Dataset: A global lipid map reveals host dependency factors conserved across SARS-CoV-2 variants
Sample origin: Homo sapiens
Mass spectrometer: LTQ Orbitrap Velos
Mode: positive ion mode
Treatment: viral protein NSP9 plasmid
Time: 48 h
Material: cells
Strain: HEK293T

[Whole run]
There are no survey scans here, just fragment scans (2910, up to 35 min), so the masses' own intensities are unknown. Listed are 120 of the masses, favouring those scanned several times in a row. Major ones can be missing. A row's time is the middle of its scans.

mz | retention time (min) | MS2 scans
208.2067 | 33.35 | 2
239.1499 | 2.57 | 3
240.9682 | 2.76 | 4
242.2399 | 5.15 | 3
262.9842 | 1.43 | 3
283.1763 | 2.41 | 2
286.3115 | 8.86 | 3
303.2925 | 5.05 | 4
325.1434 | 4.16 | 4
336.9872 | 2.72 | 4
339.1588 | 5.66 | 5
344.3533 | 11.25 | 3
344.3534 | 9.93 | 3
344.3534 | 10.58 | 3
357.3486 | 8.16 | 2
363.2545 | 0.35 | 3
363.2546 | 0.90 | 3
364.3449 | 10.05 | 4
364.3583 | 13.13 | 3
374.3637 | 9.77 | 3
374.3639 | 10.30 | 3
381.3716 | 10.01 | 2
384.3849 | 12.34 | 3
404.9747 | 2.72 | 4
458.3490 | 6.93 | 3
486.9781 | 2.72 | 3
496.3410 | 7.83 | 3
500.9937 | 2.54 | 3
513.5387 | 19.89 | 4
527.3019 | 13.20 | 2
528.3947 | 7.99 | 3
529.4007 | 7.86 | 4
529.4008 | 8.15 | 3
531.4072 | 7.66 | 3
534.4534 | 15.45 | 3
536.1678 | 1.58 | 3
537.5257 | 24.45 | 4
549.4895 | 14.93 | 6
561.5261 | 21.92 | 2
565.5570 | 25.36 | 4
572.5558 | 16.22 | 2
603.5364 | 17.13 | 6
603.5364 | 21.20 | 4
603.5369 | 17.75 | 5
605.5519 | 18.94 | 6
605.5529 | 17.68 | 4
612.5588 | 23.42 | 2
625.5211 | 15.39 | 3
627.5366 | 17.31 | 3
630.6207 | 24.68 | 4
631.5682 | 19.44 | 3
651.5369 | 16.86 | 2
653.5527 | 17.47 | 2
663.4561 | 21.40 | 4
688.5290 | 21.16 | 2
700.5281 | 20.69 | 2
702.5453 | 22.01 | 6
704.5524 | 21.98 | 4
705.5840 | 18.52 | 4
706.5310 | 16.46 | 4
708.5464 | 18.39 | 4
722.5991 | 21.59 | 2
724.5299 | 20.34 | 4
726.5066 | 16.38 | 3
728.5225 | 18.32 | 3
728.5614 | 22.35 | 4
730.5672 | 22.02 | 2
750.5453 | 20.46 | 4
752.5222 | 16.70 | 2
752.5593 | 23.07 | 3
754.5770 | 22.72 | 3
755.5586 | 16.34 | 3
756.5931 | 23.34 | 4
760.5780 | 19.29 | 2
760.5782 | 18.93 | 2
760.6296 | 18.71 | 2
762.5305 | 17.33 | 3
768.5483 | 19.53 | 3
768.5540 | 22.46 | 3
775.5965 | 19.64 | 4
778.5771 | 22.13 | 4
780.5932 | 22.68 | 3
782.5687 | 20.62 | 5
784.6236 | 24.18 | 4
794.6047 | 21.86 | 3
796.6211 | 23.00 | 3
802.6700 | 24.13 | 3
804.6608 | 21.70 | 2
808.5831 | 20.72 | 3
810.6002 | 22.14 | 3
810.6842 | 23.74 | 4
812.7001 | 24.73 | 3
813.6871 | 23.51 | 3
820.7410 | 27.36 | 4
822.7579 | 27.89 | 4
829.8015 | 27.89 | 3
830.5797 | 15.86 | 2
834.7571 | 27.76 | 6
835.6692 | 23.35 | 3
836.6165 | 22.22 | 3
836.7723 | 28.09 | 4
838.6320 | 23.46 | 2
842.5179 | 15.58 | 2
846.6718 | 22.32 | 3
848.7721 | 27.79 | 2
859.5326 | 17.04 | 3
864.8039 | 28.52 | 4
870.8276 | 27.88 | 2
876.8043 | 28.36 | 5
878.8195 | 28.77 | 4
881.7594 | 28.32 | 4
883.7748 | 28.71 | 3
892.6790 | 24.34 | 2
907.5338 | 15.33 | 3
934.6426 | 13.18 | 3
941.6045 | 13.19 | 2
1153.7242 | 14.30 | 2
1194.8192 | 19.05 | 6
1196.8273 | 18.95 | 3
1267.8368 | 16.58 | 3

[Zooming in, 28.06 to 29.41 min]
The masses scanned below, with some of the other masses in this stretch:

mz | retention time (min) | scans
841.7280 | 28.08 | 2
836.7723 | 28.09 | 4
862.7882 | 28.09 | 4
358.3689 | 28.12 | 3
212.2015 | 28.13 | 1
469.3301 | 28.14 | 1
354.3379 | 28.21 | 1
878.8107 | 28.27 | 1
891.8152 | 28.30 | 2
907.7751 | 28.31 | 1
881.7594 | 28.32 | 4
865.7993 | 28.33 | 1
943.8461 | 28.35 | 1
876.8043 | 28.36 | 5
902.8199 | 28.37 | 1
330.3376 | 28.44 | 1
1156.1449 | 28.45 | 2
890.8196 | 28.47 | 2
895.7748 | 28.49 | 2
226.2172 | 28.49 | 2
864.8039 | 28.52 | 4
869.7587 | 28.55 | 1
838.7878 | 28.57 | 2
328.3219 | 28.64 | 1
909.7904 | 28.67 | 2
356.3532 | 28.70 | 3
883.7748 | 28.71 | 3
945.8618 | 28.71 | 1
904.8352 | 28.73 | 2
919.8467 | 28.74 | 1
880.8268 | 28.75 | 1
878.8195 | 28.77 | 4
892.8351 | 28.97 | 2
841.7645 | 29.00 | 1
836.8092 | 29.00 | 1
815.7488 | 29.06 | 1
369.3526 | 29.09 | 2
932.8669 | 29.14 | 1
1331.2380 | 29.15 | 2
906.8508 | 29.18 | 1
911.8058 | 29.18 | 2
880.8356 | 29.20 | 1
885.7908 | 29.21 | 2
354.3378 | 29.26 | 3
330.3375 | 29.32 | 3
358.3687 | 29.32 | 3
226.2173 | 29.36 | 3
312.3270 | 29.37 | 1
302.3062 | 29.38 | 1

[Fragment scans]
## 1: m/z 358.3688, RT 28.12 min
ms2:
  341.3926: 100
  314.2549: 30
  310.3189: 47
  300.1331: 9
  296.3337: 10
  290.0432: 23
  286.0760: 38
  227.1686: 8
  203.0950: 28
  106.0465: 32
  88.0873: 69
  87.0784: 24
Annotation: Ion formula C22H48NO2+; adduct and structure open. This scan alone may not settle the call. Much of the strong signal is not assigned to this ion.

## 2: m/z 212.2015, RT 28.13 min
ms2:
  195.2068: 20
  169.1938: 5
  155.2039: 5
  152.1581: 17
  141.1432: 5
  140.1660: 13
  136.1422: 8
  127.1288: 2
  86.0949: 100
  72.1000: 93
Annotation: Best ion formula, uncertain: C13H26NO+. This scan alone may not settle the call. Much of the strong signal is not assigned to this ion.

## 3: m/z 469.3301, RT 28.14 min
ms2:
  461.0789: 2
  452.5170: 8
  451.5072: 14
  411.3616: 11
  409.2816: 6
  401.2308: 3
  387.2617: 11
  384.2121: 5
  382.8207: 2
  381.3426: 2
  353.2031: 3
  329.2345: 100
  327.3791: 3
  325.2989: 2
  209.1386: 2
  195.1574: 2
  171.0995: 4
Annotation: Best ion formula, uncertain: C28H46NaO4+. This scan alone may not settle the call. Much of the strong signal is not assigned to this ion.

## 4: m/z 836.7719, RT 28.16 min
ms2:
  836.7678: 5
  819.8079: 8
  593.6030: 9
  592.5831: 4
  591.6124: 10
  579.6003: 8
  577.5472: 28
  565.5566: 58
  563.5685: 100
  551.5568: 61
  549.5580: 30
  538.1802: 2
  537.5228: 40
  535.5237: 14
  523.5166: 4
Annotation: Best ion formula, uncertain: C52H102NO6+. This scan alone may not settle the call.

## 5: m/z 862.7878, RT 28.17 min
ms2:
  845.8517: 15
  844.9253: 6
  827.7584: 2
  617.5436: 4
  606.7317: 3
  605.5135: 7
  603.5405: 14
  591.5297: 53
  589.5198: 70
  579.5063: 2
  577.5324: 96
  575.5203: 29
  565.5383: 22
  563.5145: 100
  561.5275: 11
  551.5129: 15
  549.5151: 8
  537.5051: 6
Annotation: Ion formula C54H104NO6+; adduct and structure open.

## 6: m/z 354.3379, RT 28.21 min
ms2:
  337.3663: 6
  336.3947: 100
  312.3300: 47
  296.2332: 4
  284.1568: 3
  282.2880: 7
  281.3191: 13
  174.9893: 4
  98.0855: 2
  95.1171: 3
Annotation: Best ion formula, uncertain: C22H44NO2+. This scan alone may not settle the call. Much of the strong signal is not assigned to this ion.

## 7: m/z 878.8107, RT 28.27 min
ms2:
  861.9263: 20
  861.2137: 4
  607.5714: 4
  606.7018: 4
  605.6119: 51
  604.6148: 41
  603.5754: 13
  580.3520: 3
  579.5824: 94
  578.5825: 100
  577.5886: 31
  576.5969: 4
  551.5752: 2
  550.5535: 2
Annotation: Best ion formula, uncertain: C55H106NO6+. What was isolated is the M+2 isotope of that ion.

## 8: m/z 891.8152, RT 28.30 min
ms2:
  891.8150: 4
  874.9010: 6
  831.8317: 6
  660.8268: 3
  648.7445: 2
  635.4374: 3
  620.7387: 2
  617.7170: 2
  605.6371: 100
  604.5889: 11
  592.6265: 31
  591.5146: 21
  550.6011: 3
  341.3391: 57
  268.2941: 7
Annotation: Best ion formula, uncertain: C55H107N2O6+. This ion alone may not settle the call.

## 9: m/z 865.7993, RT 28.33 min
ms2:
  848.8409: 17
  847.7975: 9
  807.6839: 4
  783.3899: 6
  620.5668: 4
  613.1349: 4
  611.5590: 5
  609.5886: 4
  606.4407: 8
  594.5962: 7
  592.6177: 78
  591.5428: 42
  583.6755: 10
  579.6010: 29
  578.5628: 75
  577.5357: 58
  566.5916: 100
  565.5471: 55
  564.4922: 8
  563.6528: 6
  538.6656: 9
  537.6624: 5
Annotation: Best ion formula, uncertain: C53H105N2O6+. This scan alone may not settle the call.

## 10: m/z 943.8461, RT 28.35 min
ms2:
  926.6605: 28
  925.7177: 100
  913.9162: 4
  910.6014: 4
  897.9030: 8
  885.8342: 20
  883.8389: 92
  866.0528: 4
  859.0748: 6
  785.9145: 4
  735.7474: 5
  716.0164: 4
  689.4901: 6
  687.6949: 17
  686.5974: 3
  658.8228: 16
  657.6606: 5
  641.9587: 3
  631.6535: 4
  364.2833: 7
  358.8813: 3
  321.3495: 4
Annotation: Best ion formula, uncertain: C59H111N2O6+. This ion alone may not settle the call.

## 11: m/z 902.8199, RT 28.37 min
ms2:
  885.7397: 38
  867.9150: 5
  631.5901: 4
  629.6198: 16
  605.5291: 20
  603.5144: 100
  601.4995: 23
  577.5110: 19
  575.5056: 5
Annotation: Best ion formula, uncertain: C57H108NO6+. Much of the strong signal is not assigned to this ion.

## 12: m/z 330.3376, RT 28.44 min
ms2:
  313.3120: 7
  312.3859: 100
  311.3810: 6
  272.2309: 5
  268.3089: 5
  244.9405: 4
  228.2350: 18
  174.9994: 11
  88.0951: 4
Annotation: Ion formula C20H44NO2+; adduct and structure open. Much of the strong signal is not assigned to this ion.

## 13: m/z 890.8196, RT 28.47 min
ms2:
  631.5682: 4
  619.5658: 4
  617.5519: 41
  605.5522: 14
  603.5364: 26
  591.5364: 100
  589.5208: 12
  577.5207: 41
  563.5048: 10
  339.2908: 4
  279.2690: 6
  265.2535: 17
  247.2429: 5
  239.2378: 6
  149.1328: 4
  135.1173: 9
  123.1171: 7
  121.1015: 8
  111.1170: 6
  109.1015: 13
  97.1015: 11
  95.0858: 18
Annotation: [M+NH4]+ of TG 53:2, C56H104O6 (rule-based lipid annotation).
Peak formulas, by exact mass:
- 95.0858: C7H11+
- 97.1015: C7H13+
- 109.1015: C8H13+
- 111.1170: C8H15+
- 121.1015: C9H13+
- 123.1171: C9H15+
- 135.1173: C10H15+
- 149.1328: C11H17+
- 239.2378: C16H31O+
- 247.2429: C18H31+
- 265.2535: C18H33O+
- 279.2690: C19H35O+
- 339.2908: C21H39O3+
- 563.5048: C36H67O4+
- 577.5207: C37H69O4+
- 589.5208: C38H69O4+
- 591.5364: C38H71O4+
- 603.5364: C39H71O4+
- 605.5522: C39H73O4+
- 617.5519: C40H73O4+

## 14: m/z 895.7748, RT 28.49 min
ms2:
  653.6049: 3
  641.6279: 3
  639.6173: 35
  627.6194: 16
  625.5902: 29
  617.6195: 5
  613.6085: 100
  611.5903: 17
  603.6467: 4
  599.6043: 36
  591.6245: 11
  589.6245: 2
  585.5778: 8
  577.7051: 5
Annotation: Comes out with scan 13, and the two masses fit one molecule, C56H104O6, as [M+NH4]+ there and [M+Na]+ here. The ion is then C56H104NaO6+.

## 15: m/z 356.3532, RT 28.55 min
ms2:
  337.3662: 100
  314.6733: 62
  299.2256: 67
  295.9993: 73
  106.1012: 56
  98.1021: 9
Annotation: Best ion formula, uncertain: C22H46NO2+. Much of the strong signal is not assigned to this ion.

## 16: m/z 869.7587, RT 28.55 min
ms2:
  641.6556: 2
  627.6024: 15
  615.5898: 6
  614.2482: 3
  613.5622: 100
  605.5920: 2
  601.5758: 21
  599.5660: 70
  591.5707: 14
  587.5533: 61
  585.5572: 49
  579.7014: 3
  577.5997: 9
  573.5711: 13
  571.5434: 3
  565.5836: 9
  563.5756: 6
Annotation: Best ion formula, uncertain: C56H101O6+. This scan alone may not settle the call.

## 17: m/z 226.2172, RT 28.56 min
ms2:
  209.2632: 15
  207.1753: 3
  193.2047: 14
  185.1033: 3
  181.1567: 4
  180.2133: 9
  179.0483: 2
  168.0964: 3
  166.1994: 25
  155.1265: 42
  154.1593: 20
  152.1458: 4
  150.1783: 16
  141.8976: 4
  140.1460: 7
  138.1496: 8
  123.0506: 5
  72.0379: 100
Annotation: Best ion formula, uncertain: C14H28NO+. This scan alone may not settle the call. Much of the strong signal is not assigned to this ion.

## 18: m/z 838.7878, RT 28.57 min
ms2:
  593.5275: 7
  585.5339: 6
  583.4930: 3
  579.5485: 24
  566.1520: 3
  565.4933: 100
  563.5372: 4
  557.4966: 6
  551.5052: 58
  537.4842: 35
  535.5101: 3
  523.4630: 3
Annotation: Ion formula C52H104NO6+; adduct and structure open. This scan alone may not settle the call.

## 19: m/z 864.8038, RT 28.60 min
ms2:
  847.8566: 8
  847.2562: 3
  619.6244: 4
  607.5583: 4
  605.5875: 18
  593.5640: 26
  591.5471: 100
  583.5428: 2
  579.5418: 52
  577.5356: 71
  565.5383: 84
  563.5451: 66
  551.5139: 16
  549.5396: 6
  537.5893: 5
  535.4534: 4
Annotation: Ion formula C54H106NO6+; adduct and structure open. This scan alone may not settle the call.

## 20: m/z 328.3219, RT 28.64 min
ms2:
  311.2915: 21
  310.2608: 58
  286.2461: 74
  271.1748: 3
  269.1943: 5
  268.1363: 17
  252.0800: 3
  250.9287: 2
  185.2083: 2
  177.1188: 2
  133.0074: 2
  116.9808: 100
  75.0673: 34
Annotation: Ion formula C20H42NO2+; adduct and structure open. Much of the strong signal is not assigned to this ion.

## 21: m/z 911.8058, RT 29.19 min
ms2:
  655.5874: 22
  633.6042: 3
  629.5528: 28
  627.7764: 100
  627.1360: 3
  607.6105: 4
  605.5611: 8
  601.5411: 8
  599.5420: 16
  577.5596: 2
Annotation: Ion formula C57H108NaO6+; adduct and structure open. This scan alone may not settle the call.

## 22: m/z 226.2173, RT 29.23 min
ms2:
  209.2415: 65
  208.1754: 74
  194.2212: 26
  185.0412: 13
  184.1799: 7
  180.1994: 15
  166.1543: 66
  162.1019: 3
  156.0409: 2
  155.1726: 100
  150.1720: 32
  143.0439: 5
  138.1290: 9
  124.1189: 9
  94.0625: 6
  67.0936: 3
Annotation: Best ion formula, uncertain: C14H28NO+. This scan alone may not settle the call. Much of the strong signal is not assigned to this ion.

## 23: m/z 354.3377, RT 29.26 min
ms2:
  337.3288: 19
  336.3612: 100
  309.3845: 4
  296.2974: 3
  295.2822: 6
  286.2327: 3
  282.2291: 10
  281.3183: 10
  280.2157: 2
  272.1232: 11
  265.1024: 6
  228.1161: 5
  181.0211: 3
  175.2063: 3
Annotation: Ion formula C22H44NO2+; adduct and structure open. This scan alone may not settle the call. Much of the strong signal is not assigned to this ion.

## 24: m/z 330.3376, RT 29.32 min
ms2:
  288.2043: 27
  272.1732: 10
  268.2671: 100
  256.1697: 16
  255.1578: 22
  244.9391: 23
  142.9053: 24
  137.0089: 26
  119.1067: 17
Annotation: Best ion formula, uncertain: C20H44NO2+. Much of the strong signal is not assigned to this ion.

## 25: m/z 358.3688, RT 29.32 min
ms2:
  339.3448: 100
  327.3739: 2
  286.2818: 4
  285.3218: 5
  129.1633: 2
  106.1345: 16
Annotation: Best ion formula, uncertain: C22H48NO2+.

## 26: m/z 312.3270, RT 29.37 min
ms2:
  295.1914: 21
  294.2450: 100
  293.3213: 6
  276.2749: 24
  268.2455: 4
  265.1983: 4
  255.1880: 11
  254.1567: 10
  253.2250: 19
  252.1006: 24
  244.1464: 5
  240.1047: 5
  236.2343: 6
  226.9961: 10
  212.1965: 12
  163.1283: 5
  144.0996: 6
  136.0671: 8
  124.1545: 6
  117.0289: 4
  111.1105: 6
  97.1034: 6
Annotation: Ion formula C20H42NO+; adduct and structure open. This scan alone may not settle the call. Much of the strong signal is not assigned to this ion.

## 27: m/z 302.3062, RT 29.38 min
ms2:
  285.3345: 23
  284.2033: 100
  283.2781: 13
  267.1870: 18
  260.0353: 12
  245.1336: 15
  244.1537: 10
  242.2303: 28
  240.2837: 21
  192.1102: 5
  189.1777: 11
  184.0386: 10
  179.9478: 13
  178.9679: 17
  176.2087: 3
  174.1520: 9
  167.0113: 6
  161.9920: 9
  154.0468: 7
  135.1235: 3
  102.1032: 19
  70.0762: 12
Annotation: Best ion formula, uncertain: C18H40NO2+. Much of the strong signal is not assigned to this ion.

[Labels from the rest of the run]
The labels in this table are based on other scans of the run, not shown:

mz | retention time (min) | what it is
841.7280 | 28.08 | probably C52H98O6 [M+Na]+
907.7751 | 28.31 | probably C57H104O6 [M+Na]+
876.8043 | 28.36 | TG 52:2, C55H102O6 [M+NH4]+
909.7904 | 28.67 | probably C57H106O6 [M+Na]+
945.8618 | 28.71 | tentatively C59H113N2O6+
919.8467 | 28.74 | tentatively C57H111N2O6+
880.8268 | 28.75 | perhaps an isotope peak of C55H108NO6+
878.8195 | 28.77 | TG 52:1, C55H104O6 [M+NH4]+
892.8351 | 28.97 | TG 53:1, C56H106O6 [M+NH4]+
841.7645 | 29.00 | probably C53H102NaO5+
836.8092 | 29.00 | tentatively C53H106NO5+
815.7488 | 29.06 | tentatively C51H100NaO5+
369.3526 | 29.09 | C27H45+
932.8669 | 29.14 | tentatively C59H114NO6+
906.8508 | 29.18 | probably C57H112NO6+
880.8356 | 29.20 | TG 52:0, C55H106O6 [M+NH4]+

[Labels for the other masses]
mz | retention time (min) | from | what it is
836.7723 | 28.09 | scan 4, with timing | probably [M+NH4]+ of the molecule that gives 841.7280 (C52H98O6)
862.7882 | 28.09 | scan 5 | probably C54H104NO6+
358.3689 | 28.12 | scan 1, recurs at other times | probably C22H48NO2+ (the spectrum may be mixed) (perhaps background, or a peak's tail)
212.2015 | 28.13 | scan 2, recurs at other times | tentatively C13H26NO+ (the spectrum may be mixed) (perhaps background, or a peak's tail)
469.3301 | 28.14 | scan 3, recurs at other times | tentatively C28H46NaO4+ (the spectrum may be mixed) (perhaps background, or a peak's tail)
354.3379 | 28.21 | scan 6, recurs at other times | tentatively C22H44NO2+ (the spectrum may be mixed) (perhaps background, or a peak's tail)
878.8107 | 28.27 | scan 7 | perhaps an isotope peak of C55H106NO6+
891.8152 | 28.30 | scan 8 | tentatively C55H107N2O6+
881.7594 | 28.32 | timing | probably [M+Na]+ of the molecule that gives 876.8043 (TG 52:2)
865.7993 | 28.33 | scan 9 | tentatively C53H105N2O6+
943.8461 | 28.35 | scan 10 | tentatively C59H111N2O6+
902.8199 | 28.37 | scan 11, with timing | probably [M+NH4]+ of the molecule that gives 907.7751 (C57H104O6)
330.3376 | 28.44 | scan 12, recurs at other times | probably C20H44NO2+ (the spectrum may be mixed) (perhaps background, or a peak's tail)
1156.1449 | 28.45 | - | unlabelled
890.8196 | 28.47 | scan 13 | TG 53:2, C56H104O6 [M+NH4]+
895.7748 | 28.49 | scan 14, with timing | probably [M+Na]+ of the molecule that gives 890.8196 (TG 53:2)
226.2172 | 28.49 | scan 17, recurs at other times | tentatively C14H28NO+ (the spectrum may be mixed) (perhaps background, or a peak's tail)
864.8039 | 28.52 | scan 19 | probably C54H106NO6+
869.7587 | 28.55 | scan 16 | tentatively C56H101O6+
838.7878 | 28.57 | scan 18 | probably C52H104NO6+
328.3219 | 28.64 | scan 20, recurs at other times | probably C20H42NO2+ (the spectrum may be mixed) (perhaps background, or a peak's tail)
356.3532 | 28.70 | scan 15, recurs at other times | tentatively C22H46NO2+ (the spectrum may be mixed) (perhaps background, or a peak's tail)
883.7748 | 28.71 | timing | probably [M+Na]+ of the molecule that gives 878.8195 (TG 52:1)
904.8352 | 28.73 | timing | probably [M+NH4]+ of the molecule that gives 909.7904 (C57H106O6)
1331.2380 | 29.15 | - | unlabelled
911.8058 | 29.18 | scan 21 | probably C57H108NaO6+
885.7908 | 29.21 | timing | probably [M+Na]+ of the molecule that gives 880.8356 (TG 52:0)
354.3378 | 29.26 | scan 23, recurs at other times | probably C22H44NO2+ (the spectrum may be mixed) (perhaps background, or a peak's tail)
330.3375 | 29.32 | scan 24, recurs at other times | tentatively C20H44NO2+ (the spectrum may be mixed) (perhaps background, or a peak's tail)
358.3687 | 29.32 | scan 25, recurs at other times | tentatively C22H48NO2+ (perhaps background, or a peak's tail)
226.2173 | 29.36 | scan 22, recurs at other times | tentatively C14H28NO+ (the spectrum may be mixed) (perhaps background, or a peak's tail)
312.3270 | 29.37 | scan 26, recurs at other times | probably C20H42NO+ (the spectrum may be mixed) (perhaps background, or a peak's tail)
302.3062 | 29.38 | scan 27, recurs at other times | tentatively C18H40NO2+ (the spectrum may be mixed) (perhaps background, or a peak's tail)

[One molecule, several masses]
- At 28.08 min, 2 masses probably come from one molecule, C52H98O6: 841.7280 [M+Na]+ and 836.7723 [M+NH4]+.
- At 28.31 min, 2 masses probably come from one molecule, C57H104O6: 907.7751 [M+Na]+ and 902.8199 [M+NH4]+.
- At 28.36 min, 2 masses probably come from one molecule, TG 52:2 (C55H102O6): 876.8043 [M+NH4]+ and 881.7594 [M+Na]+.
- At 28.47 min, 2 masses probably come from one molecule, TG 53:2 (C56H104O6): 890.8196 [M+NH4]+ and 895.7748 [M+Na]+.
- At 28.67 min, 2 masses probably come from one molecule, C57H106O6: 909.7904 [M+Na]+ and 904.8352 [M+NH4]+.
- At 28.77 min, 2 masses probably come from one molecule, TG 52:1 (C55H104O6): 878.8195 [M+NH4]+ and 883.7748 [M+Na]+.
- At 29.20 min, 2 masses probably come from one molecule, TG 52:0 (C55H106O6): 880.8356 [M+NH4]+ and 885.7908 [M+Na]+.